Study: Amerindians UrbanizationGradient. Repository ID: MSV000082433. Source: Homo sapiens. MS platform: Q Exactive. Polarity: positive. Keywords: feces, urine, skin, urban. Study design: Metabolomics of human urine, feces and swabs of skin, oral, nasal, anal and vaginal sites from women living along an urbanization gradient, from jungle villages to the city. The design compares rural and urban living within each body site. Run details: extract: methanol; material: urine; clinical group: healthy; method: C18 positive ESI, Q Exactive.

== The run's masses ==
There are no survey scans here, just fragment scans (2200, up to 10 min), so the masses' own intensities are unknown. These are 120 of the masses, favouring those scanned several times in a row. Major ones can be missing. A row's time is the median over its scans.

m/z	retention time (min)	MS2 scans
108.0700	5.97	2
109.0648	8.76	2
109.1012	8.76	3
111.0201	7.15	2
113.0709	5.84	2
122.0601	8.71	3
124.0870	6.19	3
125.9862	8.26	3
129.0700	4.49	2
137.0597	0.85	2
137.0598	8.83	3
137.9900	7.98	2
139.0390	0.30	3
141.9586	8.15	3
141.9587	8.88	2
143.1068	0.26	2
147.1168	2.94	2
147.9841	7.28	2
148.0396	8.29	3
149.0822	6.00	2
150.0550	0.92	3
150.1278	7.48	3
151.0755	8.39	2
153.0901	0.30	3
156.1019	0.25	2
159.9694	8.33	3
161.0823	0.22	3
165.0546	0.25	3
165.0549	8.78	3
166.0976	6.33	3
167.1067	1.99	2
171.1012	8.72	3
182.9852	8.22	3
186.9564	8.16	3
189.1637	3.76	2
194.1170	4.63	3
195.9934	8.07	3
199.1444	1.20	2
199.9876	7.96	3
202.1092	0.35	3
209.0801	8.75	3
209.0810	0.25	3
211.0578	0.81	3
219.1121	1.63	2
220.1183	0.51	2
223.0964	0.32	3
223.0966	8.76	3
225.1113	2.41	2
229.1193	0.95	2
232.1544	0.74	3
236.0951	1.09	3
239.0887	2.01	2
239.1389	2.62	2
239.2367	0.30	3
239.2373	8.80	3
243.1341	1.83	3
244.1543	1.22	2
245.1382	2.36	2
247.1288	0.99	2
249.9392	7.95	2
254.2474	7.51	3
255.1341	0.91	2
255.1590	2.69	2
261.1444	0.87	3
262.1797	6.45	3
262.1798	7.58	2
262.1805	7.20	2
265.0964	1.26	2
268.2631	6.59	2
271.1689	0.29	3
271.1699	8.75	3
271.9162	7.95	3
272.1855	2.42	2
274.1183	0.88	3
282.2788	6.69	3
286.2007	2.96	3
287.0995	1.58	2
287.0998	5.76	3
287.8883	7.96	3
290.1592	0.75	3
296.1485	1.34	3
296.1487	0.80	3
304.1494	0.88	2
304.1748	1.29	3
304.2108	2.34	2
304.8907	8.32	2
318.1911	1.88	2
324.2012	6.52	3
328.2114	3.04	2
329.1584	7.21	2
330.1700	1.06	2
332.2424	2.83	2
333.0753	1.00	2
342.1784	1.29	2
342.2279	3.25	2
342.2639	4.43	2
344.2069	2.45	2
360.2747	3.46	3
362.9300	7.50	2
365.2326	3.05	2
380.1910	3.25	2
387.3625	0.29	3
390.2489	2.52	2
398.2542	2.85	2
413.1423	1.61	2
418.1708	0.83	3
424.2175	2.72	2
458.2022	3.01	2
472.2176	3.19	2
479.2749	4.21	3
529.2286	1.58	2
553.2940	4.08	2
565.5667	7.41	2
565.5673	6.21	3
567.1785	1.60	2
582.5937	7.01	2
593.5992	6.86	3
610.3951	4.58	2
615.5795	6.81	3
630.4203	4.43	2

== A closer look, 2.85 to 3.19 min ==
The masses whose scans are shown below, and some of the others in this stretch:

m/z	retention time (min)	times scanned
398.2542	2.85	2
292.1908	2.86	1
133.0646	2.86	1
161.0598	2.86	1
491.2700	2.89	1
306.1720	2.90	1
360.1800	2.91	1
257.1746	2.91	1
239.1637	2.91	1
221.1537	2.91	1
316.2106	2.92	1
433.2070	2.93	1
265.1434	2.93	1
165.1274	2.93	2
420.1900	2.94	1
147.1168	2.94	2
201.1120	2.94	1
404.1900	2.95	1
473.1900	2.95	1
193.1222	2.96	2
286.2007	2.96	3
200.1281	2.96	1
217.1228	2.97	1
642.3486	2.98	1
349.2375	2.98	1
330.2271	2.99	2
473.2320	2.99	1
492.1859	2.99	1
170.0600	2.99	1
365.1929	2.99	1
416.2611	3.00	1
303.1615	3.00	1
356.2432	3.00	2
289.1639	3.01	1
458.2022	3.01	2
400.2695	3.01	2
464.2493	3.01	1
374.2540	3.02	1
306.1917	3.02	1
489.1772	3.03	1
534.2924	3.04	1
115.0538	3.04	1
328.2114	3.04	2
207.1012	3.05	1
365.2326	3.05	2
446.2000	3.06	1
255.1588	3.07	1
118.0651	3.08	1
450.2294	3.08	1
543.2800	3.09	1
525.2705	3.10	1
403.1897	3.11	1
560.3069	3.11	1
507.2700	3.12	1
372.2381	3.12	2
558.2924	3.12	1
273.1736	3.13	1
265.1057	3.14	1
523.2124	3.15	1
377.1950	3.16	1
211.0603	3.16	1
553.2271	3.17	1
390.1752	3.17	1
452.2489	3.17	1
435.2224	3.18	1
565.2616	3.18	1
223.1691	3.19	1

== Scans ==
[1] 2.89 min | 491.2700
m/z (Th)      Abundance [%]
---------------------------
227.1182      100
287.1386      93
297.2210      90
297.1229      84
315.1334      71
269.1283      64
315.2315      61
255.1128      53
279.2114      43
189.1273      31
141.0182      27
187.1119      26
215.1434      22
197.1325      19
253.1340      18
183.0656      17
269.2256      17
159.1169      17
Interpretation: Low-mass fragments fit 159.1169 C12H15+. Formula: undetermined. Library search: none.

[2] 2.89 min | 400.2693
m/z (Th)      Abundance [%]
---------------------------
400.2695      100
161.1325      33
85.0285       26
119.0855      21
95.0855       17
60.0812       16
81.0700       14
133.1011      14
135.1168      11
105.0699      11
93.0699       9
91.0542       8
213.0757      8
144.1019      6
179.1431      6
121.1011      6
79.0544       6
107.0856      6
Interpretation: [M+H]+ of CAR 14:2;O2, C21H37NO6 (rule-based lipid annotation). The places of the oxygens and of any double bond are not determined.
Assigned peaks: 60.0812 = C3H10N+; 79.0544 = C6H7+; 81.0700 = C6H9+; 85.0285 = C4H5O2+; 91.0542 = C7H7+; 93.0699 = C7H9+; 95.0855 = C7H11+; 105.0699 = C8H9+; 107.0856 = C8H11+; 119.0855 = C9H11+; 121.1011 = C9H13+; 133.1011 = C10H13+; 135.1168 = C10H15+; 144.1019 = C7H14NO2+; 161.1325 = C12H17+; 179.1431 = C12H19O+; 213.0757 = C10H13O5+; 400.2695 = C21H38NO6+ (precursor)

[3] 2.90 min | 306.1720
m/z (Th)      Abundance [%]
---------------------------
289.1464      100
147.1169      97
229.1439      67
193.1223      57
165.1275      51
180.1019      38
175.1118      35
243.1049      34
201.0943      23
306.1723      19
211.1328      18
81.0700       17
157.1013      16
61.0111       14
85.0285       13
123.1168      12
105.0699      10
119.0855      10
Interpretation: Mass differences fit NH3 to 289.1464. Formula candidates: C14H28NO4S+ 0.67. Assuming C14H28NO4S+: assigned ions: 289.1464 C14H25O4S+, 243.1049 C12H19O3S+, 229.1439 C12H21O4+, 211.1328 C12H19O3+, 201.0943 C10H17O2S+, 193.1223 C12H17O2+, 175.1118 C12H15O+, 165.1275 C11H17O+, 157.1013 C12H13+, 147.1169 C11H15+, 123.1168 C9H15+, 119.0855 C9H11+, 105.0699 C8H9+, 85.0285 C4H5O2+, 81.0700 C6H9+, 61.0111 C2H5S+. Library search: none.

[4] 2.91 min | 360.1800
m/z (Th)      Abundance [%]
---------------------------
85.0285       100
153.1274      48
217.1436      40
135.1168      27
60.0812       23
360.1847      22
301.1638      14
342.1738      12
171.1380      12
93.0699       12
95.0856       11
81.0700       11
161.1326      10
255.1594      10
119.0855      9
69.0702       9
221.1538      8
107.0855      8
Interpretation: Ion formula probably C20H26NO5+. This ion alone may not settle the call.
Assigned peaks: 60.0812 = C3H10N+; 69.0702 = C5H9+; 81.0700 = C6H9+; 85.0285 = C4H5O2+; 93.0699 = C7H9+; 95.0856 = C7H11+; 107.0855 = C8H11+; 119.0855 = C9H11+; 135.1168 = C10H15+; 153.1274 = C10H17O+; 161.1326 = C12H17+; 171.1380 = C10H19O2+; 217.1436 = C11H21O4+; 221.1538 = C14H21O2+; 255.1594 = C14H23O4+; 360.1847 = C20H26NO5+ (precursor)

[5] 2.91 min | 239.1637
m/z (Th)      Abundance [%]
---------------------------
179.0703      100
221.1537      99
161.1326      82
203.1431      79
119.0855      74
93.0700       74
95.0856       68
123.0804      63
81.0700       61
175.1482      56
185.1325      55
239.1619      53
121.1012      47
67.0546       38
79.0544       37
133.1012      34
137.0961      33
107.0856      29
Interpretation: Mass differences fit H2O to 221.1537, 2 H2O to 203.1431, 3 H2O to 185.1325, CH2O2 + H2O to 175.1482. Low-mass fragments fit 161.1326 C12H17+, 133.1012 C10H13+, 121.1012 C9H13+, 119.0855 C9H11+, 107.0856 C8H11+, 95.0856 C7H11+, 93.0700 C7H9+, 81.0700 C6H9+, 79.0544 C6H7+, 67.0546 C5H7+. Formula: undetermined. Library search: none.

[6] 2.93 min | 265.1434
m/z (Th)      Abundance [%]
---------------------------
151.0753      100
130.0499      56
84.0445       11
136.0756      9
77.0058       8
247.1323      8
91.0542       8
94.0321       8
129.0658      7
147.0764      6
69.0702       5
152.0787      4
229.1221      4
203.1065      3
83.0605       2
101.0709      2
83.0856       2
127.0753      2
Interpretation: [M+H]+ of C15H20O4; a weak lead is Gamma-CEHC, Cc1c(O)cc2c(c1C)OC(C)(CCC(=O)O)CC2 or something close to it.
Assigned peaks: 69.0702 = C5H9+; 91.0542 = C7H7+; 151.0753 = C9H11O2+; 247.1323 = C15H19O3+
Structure candidates for C15H20O4 [M+H]+, most likely first: Gamma-CEHC, Cc1c(O)cc2c(c1C)OC(C)(CCC(=O)O)CC2: 0.30; Cc1cc(O)c(C)c2c1OC(C)(CCC(=O)O)CC2: 0.09; something else: 0.61

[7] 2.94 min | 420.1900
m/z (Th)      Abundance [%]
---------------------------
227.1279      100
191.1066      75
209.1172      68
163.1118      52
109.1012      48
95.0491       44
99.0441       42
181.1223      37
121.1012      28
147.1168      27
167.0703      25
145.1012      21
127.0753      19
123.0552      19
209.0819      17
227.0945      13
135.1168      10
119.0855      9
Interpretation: Low-mass fragments fit 147.1168 C11H15+, 145.1012 C11H13+, 135.1168 C10H15+, 121.1012 C9H13+, 119.0855 C9H11+, 109.1012 C8H13+. Formula: undetermined. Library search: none.

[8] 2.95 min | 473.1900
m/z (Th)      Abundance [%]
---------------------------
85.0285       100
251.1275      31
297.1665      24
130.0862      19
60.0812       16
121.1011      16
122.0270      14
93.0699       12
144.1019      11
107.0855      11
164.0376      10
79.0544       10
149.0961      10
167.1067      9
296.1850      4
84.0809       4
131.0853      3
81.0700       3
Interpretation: Low-mass fragments fit 121.1011 C9H13+, 107.0855 C8H11+, 93.0699 C7H9+, 85.0285 C4H5O2+, 79.0544 C6H7+, 60.0812 C3H10N+. Often a marker: 85.0285 (the acylcarnitine marker); isomers are possible. Formula: undetermined. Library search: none.

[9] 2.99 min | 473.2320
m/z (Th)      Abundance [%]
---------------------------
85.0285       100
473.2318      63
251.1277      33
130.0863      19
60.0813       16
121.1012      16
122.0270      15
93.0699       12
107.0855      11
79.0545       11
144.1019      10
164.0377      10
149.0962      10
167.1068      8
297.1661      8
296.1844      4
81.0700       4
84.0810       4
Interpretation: Ion formula probably C22H37N2O7S+.
Assigned peaks: 60.0813 = C3H10N+; 79.0545 = C6H7+; 85.0285 = C4H5O2+; 93.0699 = C7H9+; 107.0855 = C8H11+; 121.1012 = C9H13+; 122.0270 = C3H8NO2S+; 130.0863 = C6H12NO2+; 144.1019 = C7H14NO2+; 149.0962 = C10H13O+; 164.0377 = C5H10NO3S+; 167.1068 = C10H15O2+; 251.1277 = C14H19O4+; 296.1844 = C16H26NO4+; 473.2318 = C22H37N2O7S+ (precursor)
Structure candidates for C22H36N2O7S [M+H]+, most likely first: CCC=CCC=CC(CC(=O)OC(CC(=O)[O-])C[N+](C)(C)C)SCC(NC(C)=O)C(=O)O (in silico): 0.13; something else: 0.87

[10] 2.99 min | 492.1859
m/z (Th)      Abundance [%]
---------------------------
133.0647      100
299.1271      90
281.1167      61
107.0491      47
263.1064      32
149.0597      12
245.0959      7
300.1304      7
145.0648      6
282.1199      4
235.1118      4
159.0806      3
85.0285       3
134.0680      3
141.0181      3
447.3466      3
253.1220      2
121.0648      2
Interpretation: [M+NH4]+ of C24H26O10; a weak lead is Enterolactone 3''-glucuronide, O=C1OCC(Cc2cccc(OC3OC(C(=O)O)C(O)C(O)C3O)c2)C1Cc1cccc(O)c1 or something close to it.
Assigned peaks: 107.0491 = C7H7O+; 133.0647 = C9H9O+; 145.0648 = C10H9O+; 149.0597 = C9H9O2+; 235.1118 = C17H15O+; 245.0959 = C18H13O+; 263.1064 = C18H15O2+; 281.1167 = C18H17O3+; 299.1271 = C18H19O4+
Structure candidates for C24H26O10 [M+NH4]+, most likely first: Enterolactone 3''-glucuronide, O=C1OCC(Cc2cccc(OC3OC(C(=O)O)C(O)C(O)C3O)c2)C1Cc1cccc(O)c1: 0.26; Enterolactone 3'-glucuronide, O=C1OCC(Cc2cccc(O)c2)C1Cc1cccc(OC2OC(C(=O)O)C(O)C(O)C2O)c1: 0.24; something else: 0.50

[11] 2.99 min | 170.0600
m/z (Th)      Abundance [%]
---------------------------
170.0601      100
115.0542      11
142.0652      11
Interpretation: The ion is C11H8NO+.
Assigned peaks: 115.0542 = C9H7+; 142.0652 = C10H8N+; 170.0601 = C11H8NO+ (precursor)
Structure candidates, most likely first: 3-amino-2-naphthoic acid, Nc1cc2ccccc2cc1C(=O)O as [M+H-H2O]+: 0.13; Indoleacrylic acid, O=C(O)C=Cc1c[nH]c2ccccc12 as [M+H-H2O]+: 0.04; pyrrolo[1,2-a]indol-4-one, O=C1c2ccccc2-n2cccc21 as [M+H]+: 0.04; 2H-indeno[1,2-c]pyrrol-4-one, O=C1c2ccccc2-c2c[nH]cc21 as [M+H]+: 0.03; 1H-indeno[1,2-b]pyrrol-4-one, O=C1c2ccccc2-c2[nH]ccc21 as [M+H]+: 0.03; something else: 0.73

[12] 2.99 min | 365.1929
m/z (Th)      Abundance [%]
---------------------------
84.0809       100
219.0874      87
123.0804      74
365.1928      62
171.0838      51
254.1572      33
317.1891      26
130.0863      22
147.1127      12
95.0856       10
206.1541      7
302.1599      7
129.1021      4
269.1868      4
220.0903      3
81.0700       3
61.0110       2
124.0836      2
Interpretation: Likely formula C16H32N2O3S2 ([M+H]+, ion C16H33N2O3S2+).
Assigned peaks: 84.0809 = C5H10N+; 95.0856 = C7H11+; 123.0804 = C8H11O+; 129.1021 = C6H13N2O+; 130.0863 = C6H12NO2+; 147.1127 = C6H15N2O2+; 171.0838 = C9H15OS+; 206.1541 = C13H20NO+; 219.0874 = C10H19OS2+; 254.1572 = C14H24NOS+; 302.1599 = C15H28NOS2+; 317.1891 = C15H29N2O3S+; 365.1928 = C16H33N2O3S2+ (precursor)
Structure candidates for C16H32N2O3S2 [M+H]+, most likely first: CSCCC(CCCCC(=O)NCCCCC(N)C(=O)O)SC (in silico): 0.18; something else: 0.82

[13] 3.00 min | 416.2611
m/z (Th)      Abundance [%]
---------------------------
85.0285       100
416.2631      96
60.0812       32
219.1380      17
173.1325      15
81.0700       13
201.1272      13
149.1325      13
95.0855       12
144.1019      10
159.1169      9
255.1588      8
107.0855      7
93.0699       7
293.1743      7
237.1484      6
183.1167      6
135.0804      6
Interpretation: Likely formula C21H37NO7 ([M+H]+, ion C21H38NO7+).
Assigned peaks: 60.0812 = C3H10N+; 81.0700 = C6H9+; 85.0285 = C4H5O2+; 93.0699 = C7H9+; 95.0855 = C7H11+; 107.0855 = C8H11+; 135.0804 = C9H11O+; 144.1019 = C7H14NO2+; 149.1325 = C11H17+; 159.1169 = C12H15+; 173.1325 = C13H17+; 183.1167 = C14H15+; 201.1272 = C14H17O+; 219.1380 = C14H19O2+; 237.1484 = C14H21O3+; 255.1588 = C14H23O4+; 416.2631 = C21H38NO7+ (precursor)

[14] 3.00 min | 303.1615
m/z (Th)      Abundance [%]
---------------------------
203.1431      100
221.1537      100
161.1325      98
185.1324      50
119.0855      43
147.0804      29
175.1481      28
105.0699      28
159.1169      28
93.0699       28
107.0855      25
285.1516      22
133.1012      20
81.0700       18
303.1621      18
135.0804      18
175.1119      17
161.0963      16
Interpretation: Mass differences fit H2O to 285.1516. Formula candidates: C15H27O4S+ 0.80. Top candidate: [M+H]+ of C15H26O4S. Assuming C15H27O4S+: assigned product ions: 285.1516 C15H25O3S+, 221.1537 C14H21O2+, 203.1431 C14H19O+, 185.1324 C14H17+, 175.1481 C13H19+, 175.1119 C12H15O+, 161.1325 C12H17+, 161.0963 C11H13O+, 159.1169 C12H15+, 147.0804 C10H11O+, 135.0804 C9H11O+, 133.1012 C10H13+, 119.0855 C9H11+, 107.0855 C8H11+, 105.0699 C8H9+, 93.0699 C7H9+, 81.0700 C6H9+. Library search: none.

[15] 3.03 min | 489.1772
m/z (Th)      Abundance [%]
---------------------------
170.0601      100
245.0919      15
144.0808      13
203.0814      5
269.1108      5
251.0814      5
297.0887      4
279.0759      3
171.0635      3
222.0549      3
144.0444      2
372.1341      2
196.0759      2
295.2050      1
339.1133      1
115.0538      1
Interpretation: Ion formula probably C26H25N4O6+.
Assigned peaks: 144.0808 = C10H10N+; 170.0601 = C11H8NO+; 203.0814 = C11H11N2O2+; 245.0919 = C13H13N2O3+; 251.0814 = C15H11N2O2+

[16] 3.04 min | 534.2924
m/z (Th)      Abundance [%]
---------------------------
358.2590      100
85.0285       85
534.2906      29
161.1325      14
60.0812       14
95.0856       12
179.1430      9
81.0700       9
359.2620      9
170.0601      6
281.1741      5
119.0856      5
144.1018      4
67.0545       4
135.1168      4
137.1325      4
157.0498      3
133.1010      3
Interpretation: Likely formula C25H43NO11 ([M+H]+, ion C25H44NO11+). Class: Fatty Acyls.
Assigned peaks: 60.0812 = C3H10N+; 67.0545 = C5H7+; 81.0700 = C6H9+; 85.0285 = C4H5O2+; 95.0856 = C7H11+; 119.0856 = C9H11+; 144.1018 = C7H14NO2+; 161.1325 = C12H17+; 170.0601 = C11H8NO+; 179.1430 = C12H19O+; 281.1741 = C16H25O4+; 358.2590 = C19H36NO5+; 534.2906 = C25H44NO11+ (precursor)

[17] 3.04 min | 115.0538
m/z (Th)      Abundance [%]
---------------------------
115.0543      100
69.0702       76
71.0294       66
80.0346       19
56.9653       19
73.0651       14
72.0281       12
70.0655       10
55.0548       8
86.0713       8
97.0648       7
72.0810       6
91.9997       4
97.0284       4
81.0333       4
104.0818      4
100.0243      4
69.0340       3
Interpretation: Formula: undetermined. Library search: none.

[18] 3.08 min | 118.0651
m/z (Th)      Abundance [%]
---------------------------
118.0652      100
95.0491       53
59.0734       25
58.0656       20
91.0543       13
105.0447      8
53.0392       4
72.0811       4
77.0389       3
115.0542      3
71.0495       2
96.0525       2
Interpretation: The ion is C8H8N+.

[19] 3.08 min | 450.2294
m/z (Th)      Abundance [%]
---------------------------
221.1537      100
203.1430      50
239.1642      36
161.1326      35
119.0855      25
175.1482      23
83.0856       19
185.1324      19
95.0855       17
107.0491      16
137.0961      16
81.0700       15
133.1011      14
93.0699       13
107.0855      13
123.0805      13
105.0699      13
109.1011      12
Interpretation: Low-mass fragments fit 161.1326 C12H17+, 133.1011 C10H13+, 119.0855 C9H11+, 109.1011 C8H13+, 107.0855 C8H11+, 105.0699 C8H9+, 95.0855 C7H11+, 93.0699 C7H9+, 83.0856 C6H11+, 81.0700 C6H9+. Formula candidates: C27H32NO5+ 0.16. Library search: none.

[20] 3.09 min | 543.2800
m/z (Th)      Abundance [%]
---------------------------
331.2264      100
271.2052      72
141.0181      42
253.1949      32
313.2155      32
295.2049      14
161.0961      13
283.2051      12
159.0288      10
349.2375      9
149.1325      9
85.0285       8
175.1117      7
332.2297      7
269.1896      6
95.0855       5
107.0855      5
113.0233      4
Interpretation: Likely formula C27H42O11 ([M+H]+, ion C27H43O11+).
Assigned peaks: 85.0285 = C4H5O2+; 95.0855 = C7H11+; 107.0855 = C8H11+; 113.0233 = C5H5O3+; 141.0181 = C6H5O4+; 149.1325 = C11H17+; 159.0288 = C6H7O5+; 161.0961 = C11H13O+; 175.1117 = C12H15O+; 253.1949 = C19H25+; 269.1896 = C19H25O+; 271.2052 = C19H27O+; 283.2051 = C20H27O+; 295.2049 = C21H27O+; 313.2155 = C21H29O2+; 331.2264 = C21H31O3+; 349.2375 = C21H33O4+
Structure candidates for C27H42O11 [M+H]+, most likely first: CC12CCC(OC3OC(C(=O)O)C(O)C(O)C3O)CC1CCC1C2C(=O)CC2(C)C1CCC2(O)C(O)CO: 0.16; Cortolone-3-glucuronide, CC12CC(OC3OC(C(=O)O)C(O)C(O)C3O)CCC1CCC1C2C(=O)CC2(C)C1CCC2(O)C(O)CO: 0.07; CC12CCC(O)CC1CCC1C2C(O)CC2(C)C1CCC2(O)C(=O)COC1OC(C(=O)O)C(O)C(O)C1O: 0.04; something else: 0.73

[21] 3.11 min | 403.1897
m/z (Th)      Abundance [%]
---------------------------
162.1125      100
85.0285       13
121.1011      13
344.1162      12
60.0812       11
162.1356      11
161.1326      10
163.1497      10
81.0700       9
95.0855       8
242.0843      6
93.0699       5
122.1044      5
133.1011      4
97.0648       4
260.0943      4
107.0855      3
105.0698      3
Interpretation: Mass differences fit C3H9N to 344.1162. Low-mass fragments fit 161.1326 C12H17+, 121.1011 C9H13+, 95.0855 C7H11+, 93.0699 C7H9+, 85.0285 C4H5O2+, 81.0700 C6H9+, 60.0812 C3H10N+. Formula candidates: C18H31N2O6S+ 0.18. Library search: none.

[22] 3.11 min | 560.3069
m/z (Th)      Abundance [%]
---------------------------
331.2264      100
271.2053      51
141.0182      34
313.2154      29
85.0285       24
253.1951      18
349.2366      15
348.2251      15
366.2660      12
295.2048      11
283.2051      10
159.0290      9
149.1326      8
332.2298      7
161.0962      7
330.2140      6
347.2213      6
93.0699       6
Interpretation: Elutes with scan 20, and together they fit one molecule, C27H42O11, as [M+H]+ there and [M+NH4]+ here. [M+NH4]+ of C27H42O11; a weak lead is Cortolone-3-glucuronide, CC12CC(OC3OC(C(=O)O)C(O)C(O)C3O)CCC1CCC1C2C(=O)CC2(C)C1CCC2(O)C(O)CO or something close to it.
Assigned peaks: 85.0285 = C4H5O2+; 93.0699 = C7H9+; 141.0182 = C6H5O4+; 149.1326 = C11H17+; 159.0290 = C6H7O5+; 161.0962 = C11H13O+; 253.1951 = C19H25+; 271.2053 = C19H27O+; 283.2051 = C20H27O+; 295.2048 = C21H27O+; 331.2264 = C21H31O3+; 347.2213 = C21H31O4+; 349.2366 = C21H33O4+; 366.2660 = C21H36NO4+
Structure candidates for C27H42O11 [M+NH4]+, most likely first: Cortolone-3-glucuronide, CC12CC(OC3OC(C(=O)O)C(O)C(O)C3O)CCC1CCC1C2C(=O)CC2(C)C1CCC2(O)C(O)CO: 0.44; CC12CCC(OC3OC(C(=O)O)C(O)C(O)C3O)CC1CCC1C2C(=O)CC2(C)C1CCC2(O)C(O)CO: 0.18; something else: 0.38

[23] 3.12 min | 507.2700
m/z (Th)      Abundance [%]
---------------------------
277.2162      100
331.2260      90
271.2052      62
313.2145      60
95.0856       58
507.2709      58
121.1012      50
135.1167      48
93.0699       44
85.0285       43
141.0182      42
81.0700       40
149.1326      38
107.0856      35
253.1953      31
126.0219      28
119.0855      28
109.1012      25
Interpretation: Low-mass fragments fit 149.1326 C11H17+, 135.1167 C10H15+, 121.1012 C9H13+, 119.0855 C9H11+, 109.1012 C8H13+, 107.0856 C8H11+, 95.0856 C7H11+, 93.0699 C7H9+, 85.0285 C4H5O2+, 81.0700 C6H9+. Formula candidates: C26H39N2O8+ 0.46. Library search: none.

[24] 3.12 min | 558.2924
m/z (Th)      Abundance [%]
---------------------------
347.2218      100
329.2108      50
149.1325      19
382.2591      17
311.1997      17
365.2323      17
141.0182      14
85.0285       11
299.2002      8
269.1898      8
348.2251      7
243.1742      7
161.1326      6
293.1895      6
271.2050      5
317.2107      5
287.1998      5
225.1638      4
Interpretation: [M+NH4]+ of C27H40O11; a weak lead is CC12CCC(OC3OC(C(=O)O)C(O)C(O)C3O)CC1CCC1C2C(=O)CC2(C)C1CCC2(O)C(=O)CO or something close to it.
Assigned peaks: 85.0285 = C4H5O2+; 141.0182 = C6H5O4+; 149.1325 = C11H17+; 161.1326 = C12H17+; 225.1638 = C17H21+; 243.1742 = C17H23O+; 269.1898 = C19H25O+; 271.2050 = C19H27O+; 287.1998 = C19H27O2+; 293.1895 = C21H25O+; 299.2002 = C20H27O2+; 317.2107 = C20H29O3+; 329.2108 = C21H29O3+; 347.2218 = C21H31O4+; 365.2323 = C21H33O5+; 382.2591 = C21H36NO5+
Structure candidates for C27H40O11 [M+NH4]+, most likely first: CC12CCC(OC3OC(C(=O)O)C(O)C(O)C3O)CC1CCC1C2C(=O)CC2(C)C1CCC2(O)C(=O)CO: 0.27; CC12CCC(O)CC1CCC1C2C(=O)CC2(C)C1CCC2(O)C(=O)COC1OC(C(=O)O)C(O)C(O)C1O: 0.08; Tetrahydroaldosterone-3-glucuronide, CC12CCC(OC3OC(C(=O)O)C(O)C(O)C3O)CC1CCC1C2C2CC3(C(O)O2)C(C(=O)CO)CCC13: 0.05; something else: 0.60

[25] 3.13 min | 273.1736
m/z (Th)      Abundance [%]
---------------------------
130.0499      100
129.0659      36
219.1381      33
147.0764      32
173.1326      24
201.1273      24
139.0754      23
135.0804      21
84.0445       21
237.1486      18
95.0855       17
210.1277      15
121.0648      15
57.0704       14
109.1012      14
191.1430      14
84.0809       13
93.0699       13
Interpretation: Low-mass fragments fit 109.1012 C8H13+, 95.0855 C7H11+, 93.0699 C7H9+, 84.0809 C5H10N+, 84.0445 C4H6NO+, 57.0704 C4H9+. Often a marker: 84.0445 (glutamate or glutamine fragment); isomers are possible. Formula: undetermined. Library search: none.

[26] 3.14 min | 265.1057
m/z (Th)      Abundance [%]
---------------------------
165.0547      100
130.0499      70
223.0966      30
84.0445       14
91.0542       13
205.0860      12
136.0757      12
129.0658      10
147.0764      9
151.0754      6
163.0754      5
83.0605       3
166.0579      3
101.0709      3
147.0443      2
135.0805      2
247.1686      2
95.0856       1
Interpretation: The ion is C14H17O5+. A better scan would help confirm this.
Assigned peaks: 91.0542 = C7H7+; 151.0754 = C9H11O2+; 163.0754 = C10H11O2+; 165.0547 = C9H9O3+; 205.0860 = C12H13O3+; 223.0966 = C12H15O4+

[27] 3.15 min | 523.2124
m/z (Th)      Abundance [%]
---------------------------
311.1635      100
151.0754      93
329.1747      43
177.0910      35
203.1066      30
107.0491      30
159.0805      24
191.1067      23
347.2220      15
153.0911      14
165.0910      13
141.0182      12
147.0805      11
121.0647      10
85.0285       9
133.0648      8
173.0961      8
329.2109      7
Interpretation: Low-mass fragments fit 85.0285 C4H5O2+. Formula candidates: C33H31O6+ 0.40. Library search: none.

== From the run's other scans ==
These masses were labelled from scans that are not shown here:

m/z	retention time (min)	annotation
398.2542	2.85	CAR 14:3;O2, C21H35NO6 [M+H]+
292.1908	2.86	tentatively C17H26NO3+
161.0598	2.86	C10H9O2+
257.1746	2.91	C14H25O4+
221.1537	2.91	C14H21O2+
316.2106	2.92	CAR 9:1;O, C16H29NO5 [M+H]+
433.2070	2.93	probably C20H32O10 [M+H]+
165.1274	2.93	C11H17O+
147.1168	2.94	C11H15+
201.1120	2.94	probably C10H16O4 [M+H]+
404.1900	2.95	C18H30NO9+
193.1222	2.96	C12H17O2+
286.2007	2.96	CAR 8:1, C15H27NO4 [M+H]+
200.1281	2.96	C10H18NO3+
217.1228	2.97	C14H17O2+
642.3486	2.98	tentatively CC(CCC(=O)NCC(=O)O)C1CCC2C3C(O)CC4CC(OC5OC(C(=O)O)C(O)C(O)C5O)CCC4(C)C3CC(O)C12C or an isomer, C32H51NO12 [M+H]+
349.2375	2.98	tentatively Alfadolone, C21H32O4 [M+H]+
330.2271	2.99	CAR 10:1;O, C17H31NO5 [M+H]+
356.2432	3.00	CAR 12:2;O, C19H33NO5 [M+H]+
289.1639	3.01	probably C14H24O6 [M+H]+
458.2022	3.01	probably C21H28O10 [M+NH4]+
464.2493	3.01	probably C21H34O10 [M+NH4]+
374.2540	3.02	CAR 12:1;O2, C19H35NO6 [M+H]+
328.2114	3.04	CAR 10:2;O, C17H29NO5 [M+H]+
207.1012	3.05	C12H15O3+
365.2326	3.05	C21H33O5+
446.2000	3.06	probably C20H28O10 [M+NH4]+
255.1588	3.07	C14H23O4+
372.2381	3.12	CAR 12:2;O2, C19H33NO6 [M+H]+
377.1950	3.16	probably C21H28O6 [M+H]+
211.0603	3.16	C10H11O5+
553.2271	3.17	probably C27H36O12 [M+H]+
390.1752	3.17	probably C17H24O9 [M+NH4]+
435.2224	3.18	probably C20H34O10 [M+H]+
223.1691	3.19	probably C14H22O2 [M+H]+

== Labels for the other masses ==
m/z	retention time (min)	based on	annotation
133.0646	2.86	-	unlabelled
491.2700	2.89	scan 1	unlabelled
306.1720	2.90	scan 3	unlabelled
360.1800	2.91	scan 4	tentatively C20H26NO5+
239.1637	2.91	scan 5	unlabelled
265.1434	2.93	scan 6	tentatively Gamma-CEHC or an isomer, C15H20O4 [M+H]+
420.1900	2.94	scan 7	unlabelled
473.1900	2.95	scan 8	unlabelled
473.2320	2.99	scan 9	tentatively C22H37N2O7S+
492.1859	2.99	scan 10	tentatively Enterolactone 3''-glucuronide or an isomer, C24H26O10 [M+NH4]+
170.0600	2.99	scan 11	C11H8NO+
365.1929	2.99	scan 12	probably C16H32N2O3S2 [M+H]+
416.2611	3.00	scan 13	probably C21H37NO7 [M+H]+
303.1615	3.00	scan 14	unlabelled
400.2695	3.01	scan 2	CAR 14:2;O2, C21H37NO6 [M+H]+
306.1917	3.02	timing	probably [M+NH4]+ of the molecule that gives 289.1639 (C14H24O6)
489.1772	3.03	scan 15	tentatively C26H25N4O6+
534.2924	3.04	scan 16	probably C25H43NO11 [M+H]+
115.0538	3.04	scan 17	unlabelled
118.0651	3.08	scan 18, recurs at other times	probably C8H8N+ (perhaps background, or a peak's tail)
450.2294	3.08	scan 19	unlabelled
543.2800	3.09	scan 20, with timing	probably [M+H]+ of the molecule that gives 560.3069 (tentatively Cortolone-3-glucuronide or an isomer)
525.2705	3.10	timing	probably [M+H-H2O]+ of the molecule that gives 560.3069 (tentatively Cortolone-3-glucuronide or an isomer)
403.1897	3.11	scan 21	unlabelled
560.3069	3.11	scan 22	tentatively Cortolone-3-glucuronide or an isomer, C27H42O11 [M+NH4]+
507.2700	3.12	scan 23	unlabelled
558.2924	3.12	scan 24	tentatively CC12CCC(OC3OC(C(=O)O)C(O)C(O)C3O)CC1CCC1C2C(=O)CC2(C)C1CCC2(O)C(=O)CO or an isomer, C27H40O11 [M+NH4]+
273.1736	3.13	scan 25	unlabelled
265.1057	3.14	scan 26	probably C14H17O5+
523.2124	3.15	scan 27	unlabelled
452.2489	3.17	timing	probably [M+NH4]+ of the molecule that gives 435.2224 (C20H34O10)
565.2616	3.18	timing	probably [M+Na]+ of the molecule that gives 560.3069 (tentatively Cortolone-3-glucuronide or an isomer)

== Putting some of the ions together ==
- At 3.01 min, 2 masses probably come from one molecule, C14H24O6: 289.1639 [M+H]+ and 306.1917 [M+NH4]+.
- At 3.11 min, 4 masses probably come from one molecule, tentatively Cortolone-3-glucuronide or an isomer (C27H42O11): 560.3069 [M+NH4]+, 543.2800 [M+H]+, 565.2616 [M+Na]+ and 525.2705 [M+H-H2O]+.
- At 3.18 min, 2 masses probably come from one molecule, C20H34O10: 435.2224 [M+H]+ and 452.2489 [M+NH4]+.